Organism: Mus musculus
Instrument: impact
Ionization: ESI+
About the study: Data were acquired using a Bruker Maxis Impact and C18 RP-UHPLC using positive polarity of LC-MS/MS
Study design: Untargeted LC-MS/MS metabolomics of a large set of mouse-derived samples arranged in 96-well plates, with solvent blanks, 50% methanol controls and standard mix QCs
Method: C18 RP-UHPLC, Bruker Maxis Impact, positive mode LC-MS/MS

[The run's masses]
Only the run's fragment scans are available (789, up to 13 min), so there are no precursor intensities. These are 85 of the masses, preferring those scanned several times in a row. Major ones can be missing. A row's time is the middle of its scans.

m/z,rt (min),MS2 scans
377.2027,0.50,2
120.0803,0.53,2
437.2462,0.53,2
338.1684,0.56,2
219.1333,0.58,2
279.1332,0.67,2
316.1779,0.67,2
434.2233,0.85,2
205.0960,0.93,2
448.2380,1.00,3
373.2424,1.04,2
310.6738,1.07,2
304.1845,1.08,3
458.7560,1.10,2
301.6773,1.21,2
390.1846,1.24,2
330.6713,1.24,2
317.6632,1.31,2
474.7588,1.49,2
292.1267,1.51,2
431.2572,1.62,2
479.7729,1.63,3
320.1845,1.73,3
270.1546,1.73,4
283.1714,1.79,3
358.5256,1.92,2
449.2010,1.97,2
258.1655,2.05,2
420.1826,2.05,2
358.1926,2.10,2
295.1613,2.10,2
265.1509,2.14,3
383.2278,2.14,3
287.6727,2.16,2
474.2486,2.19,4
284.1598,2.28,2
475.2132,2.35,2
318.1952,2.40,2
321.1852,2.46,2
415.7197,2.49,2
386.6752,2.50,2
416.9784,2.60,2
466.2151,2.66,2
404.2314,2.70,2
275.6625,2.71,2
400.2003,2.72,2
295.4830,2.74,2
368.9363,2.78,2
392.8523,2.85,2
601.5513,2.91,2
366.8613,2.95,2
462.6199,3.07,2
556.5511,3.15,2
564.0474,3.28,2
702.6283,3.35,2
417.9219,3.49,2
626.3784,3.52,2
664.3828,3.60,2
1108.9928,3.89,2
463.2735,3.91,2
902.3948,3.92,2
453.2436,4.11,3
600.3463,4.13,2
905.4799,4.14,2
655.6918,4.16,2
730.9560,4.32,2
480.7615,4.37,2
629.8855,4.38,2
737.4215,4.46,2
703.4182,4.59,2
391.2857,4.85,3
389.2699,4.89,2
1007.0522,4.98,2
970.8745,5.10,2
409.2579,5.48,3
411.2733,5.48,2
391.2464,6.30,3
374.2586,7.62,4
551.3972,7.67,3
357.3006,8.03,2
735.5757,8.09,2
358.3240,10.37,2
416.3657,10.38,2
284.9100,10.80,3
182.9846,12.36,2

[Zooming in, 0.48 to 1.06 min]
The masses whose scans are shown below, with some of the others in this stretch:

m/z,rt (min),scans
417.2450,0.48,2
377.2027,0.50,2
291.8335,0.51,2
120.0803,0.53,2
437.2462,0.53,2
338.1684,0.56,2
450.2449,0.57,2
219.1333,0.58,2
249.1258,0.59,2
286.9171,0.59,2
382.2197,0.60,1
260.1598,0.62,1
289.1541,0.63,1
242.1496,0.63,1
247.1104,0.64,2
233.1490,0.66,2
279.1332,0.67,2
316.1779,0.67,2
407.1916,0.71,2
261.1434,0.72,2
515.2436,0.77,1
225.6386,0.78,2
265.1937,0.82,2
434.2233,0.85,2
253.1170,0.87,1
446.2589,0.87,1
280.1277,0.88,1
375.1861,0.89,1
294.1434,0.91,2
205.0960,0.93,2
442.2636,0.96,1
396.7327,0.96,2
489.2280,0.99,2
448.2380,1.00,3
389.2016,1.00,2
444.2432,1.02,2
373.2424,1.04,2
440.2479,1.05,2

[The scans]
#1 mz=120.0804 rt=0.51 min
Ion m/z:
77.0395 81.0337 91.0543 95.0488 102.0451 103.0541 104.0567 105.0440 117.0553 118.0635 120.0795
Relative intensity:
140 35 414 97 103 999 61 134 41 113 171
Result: Composition C8H10N+; not identified further. Possibly formed in the source.
Annotated peaks: 77.0395 C6H5+ loss of C2H5N; 91.0543 C7H7+ loss of CH3N; 103.0541 C8H7+ loss of NH3

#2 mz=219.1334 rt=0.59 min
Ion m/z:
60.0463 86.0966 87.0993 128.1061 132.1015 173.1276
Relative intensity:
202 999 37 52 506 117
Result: Composition C9H19N2O4+; not identified further. Likely class: Carboxylic acids and derivatives.
Annotated peaks: 86.0966 C5H12N+ loss of C4H7NO4; 128.1061 C7H14NO+ loss of C2H5NO3; 132.1015 C6H14NO2+ loss of C3H5NO2; 173.1276 C8H17N2O2+ loss of CH2O2

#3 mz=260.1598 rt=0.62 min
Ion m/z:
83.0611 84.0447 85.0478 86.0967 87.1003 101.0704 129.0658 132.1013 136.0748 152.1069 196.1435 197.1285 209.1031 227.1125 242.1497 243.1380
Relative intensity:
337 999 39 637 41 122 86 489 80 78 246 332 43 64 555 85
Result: [M+H]+ of C11H21N3O4; a weak lead is Gln-Leu, CC(C)CC(NC(=O)C(N)CCC(N)=O)C(=O)O or something close to it. Likely class: Carboxylic acids and derivatives.
Annotated peaks: 83.0611 C4H7N2+ loss of C7H15NO4; 84.0447 C4H6NO+ loss of C7H16N2O3; 86.0967 C5H12N+ loss of C6H10N2O4; 101.0704 C4H9N2O+ loss of C7H13NO3; 129.0658 C5H9N2O2+ loss of C6H13NO2; 132.1013 C6H14NO2+ loss of C5H8N2O2; 136.0748 C8H10NO+; 152.1069 C9H14NO+ loss of C2H8N2O3; 196.1435 C10H18N3O+ loss of CH2O2 + H2O; 197.1285 C10H17N2O2+ loss of CH5NO2; 242.1497 C11H20N3O3+ loss of H2O

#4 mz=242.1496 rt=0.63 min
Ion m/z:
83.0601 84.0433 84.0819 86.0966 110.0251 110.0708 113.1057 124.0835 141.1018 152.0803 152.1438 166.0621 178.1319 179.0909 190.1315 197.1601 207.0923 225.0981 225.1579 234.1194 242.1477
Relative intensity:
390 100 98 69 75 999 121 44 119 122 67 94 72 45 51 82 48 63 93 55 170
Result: Elutes with scan 3, and together they fit one molecule, C11H21N3O4, as [M+H]+ there and [M+H-H2O]+ here. The ion is then C11H20N3O3+.
Annotated peaks: 83.0601 C4H7N2+ loss of C7H13NO3; 86.0966 C5H12N+ loss of C6H8N2O3; 110.0708 C5H8N3+ loss of C6H12O3; 141.1018 C7H13N2O+ loss of C4H7NO2; 152.1438 C10H18N+ loss of CH2N2O3; 242.1477 C11H20N3O3+ (precursor)

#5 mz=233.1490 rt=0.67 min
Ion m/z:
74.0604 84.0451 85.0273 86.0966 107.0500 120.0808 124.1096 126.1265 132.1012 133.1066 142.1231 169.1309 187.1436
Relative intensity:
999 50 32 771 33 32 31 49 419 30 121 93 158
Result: Tentative: Threonylleucine (C10H20N2O4, [M+H]+), CC(C)CC(NC(=O)C(N)C(C)O)C(=O)O, or a close isomer. Alternative with the same formula: Thr-Ile (CCC(C)C(NC(=O)C(N)C(C)O)C(=O)O). Belongs to Organic acids and derivatives > Carboxylic acids and derivatives.
Annotated peaks: 74.0604 C3H8NO+ loss of C7H13NO3; 84.0451 C4H6NO+ loss of C6H15NO3; 86.0966 C5H12N+ loss of C5H9NO4; 132.1012 C6H14NO2+ loss of C4H7NO2; 142.1231 C8H16NO+ loss of C2H5NO3; 187.1436 C9H19N2O2+ loss of CH2O2

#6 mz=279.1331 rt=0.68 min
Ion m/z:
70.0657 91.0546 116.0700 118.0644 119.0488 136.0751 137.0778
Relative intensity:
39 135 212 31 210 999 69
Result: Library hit: tyrosyl-proline; C14H18N2O4; [M+H]+; Oc1ccc(CC(N)C(=O)N2CCCC2C(=O)O)cc1. Class: Organic acids and derivatives > Carboxylic acids and derivatives.
Annotated peaks: 70.0657 C4H8N+ pyrrolinium (proline/pyrrolidine immonium); 91.0546 C7H7+ benzyl/tropylium; 116.0700 C5H10NO2+ loss of C9H9NO2; 118.0644 C8H8N+ loss of C6H11NO4; 119.0488 C8H7O+ loss of C6H12N2O3; 136.0751 C8H10NO+ tyrosine immonium

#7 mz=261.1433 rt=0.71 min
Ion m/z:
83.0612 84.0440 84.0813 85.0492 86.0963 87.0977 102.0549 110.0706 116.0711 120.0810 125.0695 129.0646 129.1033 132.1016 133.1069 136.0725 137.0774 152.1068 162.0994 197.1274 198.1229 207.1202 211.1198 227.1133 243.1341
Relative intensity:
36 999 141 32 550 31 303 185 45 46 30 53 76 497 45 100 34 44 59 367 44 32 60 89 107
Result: Likely formula C11H20N2O5 ([M+H]+, ion C11H21N2O5+). Likely class: Carboxylic acids and derivatives.
Annotated peaks: 84.0440 C4H6NO+ loss of C7H15NO4; 84.0813 C5H10N+ loss of C6H11NO5; 86.0963 C5H12N+ loss of C6H9NO5; 102.0549 C4H8NO2+ loss of C7H13NO3; 116.0711 C5H10NO2+ loss of C6H11NO3; 132.1016 C6H14NO2+ loss of C5H7NO3; 152.1068 C9H14NO+ loss of C2H7NO4; 197.1274 C10H17N2O2+ loss of CH2O2 + H2O; 243.1341 C11H19N2O4+ loss of H2O
Chance of each structure for C11H20N2O5 [M+H]+: Glu-Leu, CC(C)CC(NC(=O)C(N)CCC(=O)O)C(=O)O (0.50); glutamylisoleucine, CCC(C)C(NC(=O)C(N)CCC(=O)O)C(=O)O (0.04); not listed (0.46)

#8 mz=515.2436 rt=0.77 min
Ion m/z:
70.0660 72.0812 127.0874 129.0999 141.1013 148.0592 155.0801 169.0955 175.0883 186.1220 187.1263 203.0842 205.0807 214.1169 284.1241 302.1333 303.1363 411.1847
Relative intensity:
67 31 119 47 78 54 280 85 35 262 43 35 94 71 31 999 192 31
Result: Likely formula C21H34N6O9 ([M+H]+, ion C21H35N6O9+). Likely class: Carboxylic acids and derivatives.
Annotated peaks: 70.0660 C4H8N+; 127.0874 C6H11N2O+; 141.1013 C7H13N2O+; 155.0801 C5H9N5O+•
Chance of each structure for C21H34N6O9 [M+H]+: CC(C)C(NC(=O)C(N)CC(N)=O)C(=O)N1CCCC1C(=O)NCC(=O)NC(CCC(=O)O)C(=O)O (in silico) (0.21); not listed (0.79)

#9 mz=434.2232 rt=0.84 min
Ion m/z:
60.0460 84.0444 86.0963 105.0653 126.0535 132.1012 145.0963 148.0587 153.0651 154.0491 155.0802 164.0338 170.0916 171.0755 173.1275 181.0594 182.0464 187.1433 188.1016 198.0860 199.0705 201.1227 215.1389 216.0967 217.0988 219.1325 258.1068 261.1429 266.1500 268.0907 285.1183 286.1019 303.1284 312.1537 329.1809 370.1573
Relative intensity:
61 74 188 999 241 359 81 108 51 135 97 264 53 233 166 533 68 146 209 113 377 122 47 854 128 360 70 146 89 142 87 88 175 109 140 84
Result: Likely formula C17H31N5O8 ([M+H]+, ion C17H32N5O8+). Likely class: Polypeptides.
Annotated peaks: 84.0444 C4H6NO+; 86.0963 C5H12N+; 105.0653 C3H9N2O2+; 126.0535 C4H6N4O+•; 132.1012 C6H14NO2+; 145.0963 C6H13N2O2+; 153.0651 C7H9N2O2+; 154.0491 C7H8NO3+; 164.0338 C8H6NO3+; 170.0916 C7H12N3O2+; 171.0755 C7H11N2O3+; 181.0594 C6H7N5O2+•; 187.1433 C9H19N2O2+; 199.0705 C8H11N2O4+; 201.1227 C9H17N2O3+; 215.1389 C10H19N2O3+; 216.0967 C8H14N3O4+; 266.1500 C13H20N3O3+ loss of C4H12N2O5; 285.1183 C11H17N4O5+ loss of C6H15NO3; 286.1019 C11H16N3O6+ loss of C6H16N2O2; 303.1284 C11H19N4O6+ loss of C6H13NO2; 312.1537 C14H22N3O5+ loss of C3H10N2O3; 329.1809 C14H25N4O5+ loss of C3H7NO3
Chance of each structure for C17H31N5O8 [M+H]+: CC(C)CC(NC(=O)C(CO)NC(=O)C(CCC(N)=O)NC(=O)C(N)CO)C(=O)O (in silico) (0.15); not listed (0.85)

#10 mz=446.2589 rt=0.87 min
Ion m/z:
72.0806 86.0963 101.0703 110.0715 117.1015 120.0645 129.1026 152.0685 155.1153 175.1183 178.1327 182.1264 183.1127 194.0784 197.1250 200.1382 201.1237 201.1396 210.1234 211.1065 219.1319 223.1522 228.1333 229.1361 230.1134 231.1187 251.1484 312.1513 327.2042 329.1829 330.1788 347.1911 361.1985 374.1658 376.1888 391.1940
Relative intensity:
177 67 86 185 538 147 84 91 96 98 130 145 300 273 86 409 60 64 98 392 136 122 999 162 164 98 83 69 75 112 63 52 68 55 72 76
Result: Likely formula C19H35N5O7 ([M+H]+, ion C19H36N5O7+).
Annotated peaks: 72.0806 C4H10N+; 86.0963 C5H12N+; 101.0703 C4H9N2O+; 110.0715 C5H8N3+; 117.1015 C5H13N2O+; 175.1183 C6H15N4O2+; 183.1127 C9H15N2O2+; 197.1250 C5H17N4O4+; 200.1382 C9H18N3O2+; 201.1237 C9H17N2O3+; 210.1234 C10H16N3O2+; 228.1333 C10H18N3O3+; 230.1134 C9H16N3O4+; 251.1484 C11H23O6+ loss of C8H13N5O; 312.1513 C9H22N5O7+ loss of C10H14; 329.1829 C14H25N4O5+ loss of C5H11NO2; 347.1911 C14H27N4O6+ loss of C5H9NO; 361.1985 C16H29N2O7+ loss of C3H7N3; 374.1658 C14H24N5O7+ loss of C5H12
Chance of each structure for C19H35N5O7 [M+H]+: CC(C)C(N)C(=O)NC(CCC(N)=O)C(=O)NC(C(=O)NC(C(=O)O)C(C)O)C(C)C (in silico) (0.16); not listed (0.84)

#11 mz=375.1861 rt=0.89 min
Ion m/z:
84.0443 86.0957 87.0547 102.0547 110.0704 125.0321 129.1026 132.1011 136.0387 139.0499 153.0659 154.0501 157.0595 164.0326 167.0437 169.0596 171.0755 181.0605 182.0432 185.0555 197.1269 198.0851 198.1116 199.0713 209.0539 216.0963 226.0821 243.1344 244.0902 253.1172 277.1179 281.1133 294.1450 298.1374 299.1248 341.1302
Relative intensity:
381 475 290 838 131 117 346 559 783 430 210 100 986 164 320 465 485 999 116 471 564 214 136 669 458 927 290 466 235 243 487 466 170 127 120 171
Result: Likely formula C15H26N4O7 ([M+H]+, ion C15H27N4O7+).
Annotated peaks: 84.0443 C4H6NO+; 86.0957 C5H12N+; 87.0547 C3H7N2O+; 102.0547 C4H8NO2+; 110.0704 C5H8N3+; 132.1011 C6H14NO2+; 136.0387 C7H6NO2+; 139.0499 C6H7N2O2+; 153.0659 C7H9N2O2+; 154.0501 C7H8NO3+; 164.0326 C6H4N4O2+•; 171.0755 C7H11N2O3+; 181.0605 C8H9N2O3+ loss of C7H18N2O4; 185.0555 C7H9N2O4+ loss of C8H18N2O3; 198.1116 C10H16NO3+ loss of C5H11N3O4; 199.0713 C8H11N2O4+ loss of C7H16N2O3; 226.0821 C9H12N3O4+ loss of C6H15NO3; 243.1344 C11H19N2O4+ loss of C4H8N2O3; 253.1172 C12H17N2O4+ loss of C3H10N2O3; 277.1179 C14H17N2O4+; 281.1133 C13H17N2O5+; 294.1450 C14H20N3O4+; 299.1248 C13H19N2O6+ loss of C2H8N2O
Chance of each structure for C15H26N4O7 [M+H]+: Asn-Glu-Leu, CC(C)CC(NC(=O)C(CCC(=O)O)NC(=O)C(N)CC(N)=O)C(=O)O (0.13); Asn-Glu-Ile, CCC(C)C(NC(=O)C(CCC(=O)O)NC(=O)C(N)CC(N)=O)C(=O)O (0.09); not listed (0.78)

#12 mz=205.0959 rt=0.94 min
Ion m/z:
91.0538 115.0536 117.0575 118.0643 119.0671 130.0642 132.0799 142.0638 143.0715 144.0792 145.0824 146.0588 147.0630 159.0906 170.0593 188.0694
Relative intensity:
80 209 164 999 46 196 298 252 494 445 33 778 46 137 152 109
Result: Precursor loses NH3 to 188.0694, H2O + NH3 to 170.0593, CH2O2 to 159.0906, C2H5NO2 to 130.0642. By mass alone: 132.0799 C9H10N+, 118.0643 C8H8N+, 115.0536 C9H7+, 91.0538 C7H7+.

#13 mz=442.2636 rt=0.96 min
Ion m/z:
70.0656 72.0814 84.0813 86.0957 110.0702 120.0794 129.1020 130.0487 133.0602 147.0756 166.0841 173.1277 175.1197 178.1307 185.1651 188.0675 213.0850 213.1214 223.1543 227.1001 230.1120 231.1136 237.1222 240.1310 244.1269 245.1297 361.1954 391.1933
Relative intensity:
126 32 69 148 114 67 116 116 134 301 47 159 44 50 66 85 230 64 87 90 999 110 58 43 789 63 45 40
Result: By mass alone: 147.0756 C5H11N2O3+, 86.0957 C5H12N+, 84.0813 C5H10N+, 70.0656 C4H8N+.

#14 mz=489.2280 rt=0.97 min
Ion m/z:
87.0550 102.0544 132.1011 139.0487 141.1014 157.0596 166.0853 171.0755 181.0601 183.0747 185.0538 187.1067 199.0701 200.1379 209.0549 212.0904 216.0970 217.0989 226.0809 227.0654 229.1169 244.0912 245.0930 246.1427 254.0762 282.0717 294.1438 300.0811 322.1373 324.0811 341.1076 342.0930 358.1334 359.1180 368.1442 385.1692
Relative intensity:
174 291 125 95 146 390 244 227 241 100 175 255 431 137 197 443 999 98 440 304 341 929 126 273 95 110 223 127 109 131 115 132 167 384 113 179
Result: [M+H]+ of C19H32N6O9; a weak lead is CCC(C)C(NC(=O)C(CC(N)=O)NC(=O)C(CCC(=O)O)NC(=O)C(N)CC(N)=O)C(=O)O or something close to it.
Annotated peaks: 87.0550 C3H7N2O+; 102.0544 C4H8NO2+; 132.1011 C6H14NO2+; 141.1014 C7H13N2O+; 171.0755 C7H11N2O3+; 181.0601 C8H9N2O3+; 199.0701 C6H9N5O3+•; 209.0549 C9H9N2O4+; 216.0970 C8H14N3O4+; 227.0654 C9H11N2O5+; 229.1169 C8H15N5O3+•; 254.0762 C10H12N3O5+; 282.0717 C11H12N3O6+; 294.1438 C14H20N3O4+ loss of C5H13N3O5; 341.1076 C13H17N4O7+ loss of C6H16N2O2; 342.0930 C13H16N3O8+ loss of C6H17N3O; 359.1180 C13H19N4O8+ loss of C6H14N2O; 368.1442 C16H22N3O7+ loss of C3H11N3O2; 385.1692 C11H25N6O9+ loss of C8H8
Chance of each structure for C19H32N6O9 [M+H]+: CCC(C)C(NC(=O)C(CC(N)=O)NC(=O)C(CCC(=O)O)NC(=O)C(N)CC(N)=O)C(=O)O (0.25); CC(C)CC(NC(=O)C(CC(N)=O)NC(=O)C(CCC(=O)O)NC(=O)C(N)CC(N)=O)C(=O)O (in silico) (0.08); not listed (0.67)

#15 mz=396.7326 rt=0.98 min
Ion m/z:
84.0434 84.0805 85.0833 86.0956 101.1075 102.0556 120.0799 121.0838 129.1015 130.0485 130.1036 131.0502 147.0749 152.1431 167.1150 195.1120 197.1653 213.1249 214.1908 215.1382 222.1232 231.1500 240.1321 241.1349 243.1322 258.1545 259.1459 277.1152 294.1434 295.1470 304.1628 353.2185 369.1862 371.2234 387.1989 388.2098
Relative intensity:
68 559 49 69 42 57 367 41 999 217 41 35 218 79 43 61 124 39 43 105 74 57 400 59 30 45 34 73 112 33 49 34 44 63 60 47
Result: By mass alone: 152.1431 C10H18N+, 102.0556 C4H8NO2+, 86.0956 C5H12N+, 84.0805 C5H10N+.

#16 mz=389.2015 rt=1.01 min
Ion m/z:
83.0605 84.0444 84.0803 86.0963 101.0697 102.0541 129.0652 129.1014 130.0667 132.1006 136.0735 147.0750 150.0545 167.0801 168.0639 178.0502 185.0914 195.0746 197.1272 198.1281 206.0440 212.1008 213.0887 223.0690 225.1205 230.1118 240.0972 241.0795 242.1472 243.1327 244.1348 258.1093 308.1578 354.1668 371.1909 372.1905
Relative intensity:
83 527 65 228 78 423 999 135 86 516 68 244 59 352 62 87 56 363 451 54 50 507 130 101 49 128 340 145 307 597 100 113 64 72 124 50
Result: [M+H]+ of C16H28N4O7; a weak lead is Glu-Gln-Leu, CC(C)CC(NC(=O)C(CCC(N)=O)NC(=O)C(N)CCC(=O)O)C(=O)O or something close to it. Likely class: Carboxylic acids and derivatives.
Annotated peaks: 83.0605 C4H7N2+; 84.0444 C4H6NO+; 84.0803 C5H10N+; 86.0963 C5H12N+; 102.0541 C4H8NO2+; 129.0652 C5H9N2O2+; 150.0545 C8H8NO2+; 178.0502 C9H8NO3+; 185.0914 C8H13N2O3+; 206.0440 C10H8NO4+; 213.0887 C12H11N3O+•; 240.0972 C10H14N3O4+ loss of C6H15NO3; 243.1327 C11H19N2O4+ loss of C5H10N2O3; 258.1093 C10H16N3O5+ loss of C6H13NO2; 354.1668 C16H24N3O6+ loss of H2O + NH3; 371.1909 C16H27N4O6+ loss of H2O
Chance of each structure for C16H28N4O7 [M+H]+: Glu-Gln-Leu, CC(C)CC(NC(=O)C(CCC(N)=O)NC(=O)C(N)CCC(=O)O)C(=O)O (0.24); Glu-Gln-Ile, CCC(C)C(NC(=O)C(CCC(N)=O)NC(=O)C(N)CCC(=O)O)C(=O)O (0.06); Gln-Glu-Leu, CC(C)CC(NC(=O)C(CCC(=O)O)NC(=O)C(N)CCC(N)=O)C(=O)O (0.03); not listed (0.67)

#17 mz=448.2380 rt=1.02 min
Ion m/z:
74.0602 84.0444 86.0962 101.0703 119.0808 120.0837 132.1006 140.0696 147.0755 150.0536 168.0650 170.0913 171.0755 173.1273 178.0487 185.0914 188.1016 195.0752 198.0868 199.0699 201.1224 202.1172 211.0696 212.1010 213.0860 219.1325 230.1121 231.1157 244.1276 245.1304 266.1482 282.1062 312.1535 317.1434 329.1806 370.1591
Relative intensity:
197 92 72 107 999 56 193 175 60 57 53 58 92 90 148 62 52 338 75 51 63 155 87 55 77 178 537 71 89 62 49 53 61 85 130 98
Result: Likely formula C18H33N5O8 ([M+H]+, ion C18H34N5O8+).
Annotated peaks: 74.0602 C3H8NO+; 84.0444 C4H6NO+; 86.0962 C5H12N+; 101.0703 C4H9N2O+; 119.0808 C4H11N2O2+; 140.0696 C5H8N4O+•; 168.0650 C8H10NO3+; 171.0755 C7H11N2O3+; 178.0487 C7H6N4O2+•; 185.0914 C8H13N2O3+; 195.0752 C7H9N5O2+•; 198.0868 C8H12N3O3+; 329.1806 C14H25N4O5+ loss of C4H9NO3; 370.1591 C16H24N3O7+
Chance of each structure for C18H33N5O8 [M+H]+: CC(C)CC(NC(=O)C(CO)NC(=O)C(CCC(N)=O)NC(=O)C(N)C(C)O)C(=O)O (in silico) (0.15); CCC(C)C(NC(=O)C(CO)NC(=O)C(CCC(N)=O)NC(=O)C(N)C(C)O)C(=O)O (in silico) (0.05); not listed (0.80)

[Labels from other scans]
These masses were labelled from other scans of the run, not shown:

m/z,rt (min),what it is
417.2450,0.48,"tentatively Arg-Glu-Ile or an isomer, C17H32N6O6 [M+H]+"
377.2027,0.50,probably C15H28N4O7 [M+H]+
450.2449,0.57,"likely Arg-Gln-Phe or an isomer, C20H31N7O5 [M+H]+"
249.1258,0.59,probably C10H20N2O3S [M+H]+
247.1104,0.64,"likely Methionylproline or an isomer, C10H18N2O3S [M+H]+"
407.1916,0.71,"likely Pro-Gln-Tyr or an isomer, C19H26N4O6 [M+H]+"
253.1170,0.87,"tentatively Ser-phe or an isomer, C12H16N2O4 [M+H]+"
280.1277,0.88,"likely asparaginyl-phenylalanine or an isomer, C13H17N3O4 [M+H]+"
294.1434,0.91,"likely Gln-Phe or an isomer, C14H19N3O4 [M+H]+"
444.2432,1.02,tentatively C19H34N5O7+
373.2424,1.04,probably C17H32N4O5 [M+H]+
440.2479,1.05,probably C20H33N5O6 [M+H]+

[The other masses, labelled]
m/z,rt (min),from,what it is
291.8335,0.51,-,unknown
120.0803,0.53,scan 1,C8H10N+
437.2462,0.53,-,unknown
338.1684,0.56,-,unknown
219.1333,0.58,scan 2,C9H19N2O4+
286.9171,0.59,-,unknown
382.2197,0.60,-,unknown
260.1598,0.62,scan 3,"tentatively Gln-Leu or an isomer, C11H21N3O4 [M+H]+"
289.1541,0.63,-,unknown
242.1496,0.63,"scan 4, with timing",probably [M+H-H2O]+ of the molecule that gives 260.1598 (tentatively Gln-Leu or an isomer)
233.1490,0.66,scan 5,"tentatively Threonylleucine or an isomer, C10H20N2O4 [M+H]+"
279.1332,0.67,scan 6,"putatively tyrosyl-proline, C14H18N2O4 [M+H]+"
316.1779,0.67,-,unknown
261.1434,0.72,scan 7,probably C11H20N2O5 [M+H]+
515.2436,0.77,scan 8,probably C21H34N6O9 [M+H]+
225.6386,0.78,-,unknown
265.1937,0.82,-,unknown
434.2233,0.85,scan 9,probably C17H31N5O8 [M+H]+
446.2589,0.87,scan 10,probably C19H35N5O7 [M+H]+
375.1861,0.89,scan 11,probably C15H26N4O7 [M+H]+
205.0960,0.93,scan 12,unknown
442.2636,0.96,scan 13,unknown
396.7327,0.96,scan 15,unknown
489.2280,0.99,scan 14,"tentatively CCC(C)C(NC(=O)C(CC(N)=O)NC(=O)C(CCC(=O)O)NC(=O)C(N)CC(N)=O)C(=O)O or an isomer, C19H32N6O9 [M+H]+"
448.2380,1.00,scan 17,probably C18H33N5O8 [M+H]+
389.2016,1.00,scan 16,"tentatively Glu-Gln-Leu or an isomer, C16H28N4O7 [M+H]+"

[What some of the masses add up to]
- At 0.62 min, 2 masses probably come from one molecule, tentatively Gln-Leu or an isomer (C11H21N3O4): 260.1598 [M+H]+ and 242.1496 [M+H-H2O]+.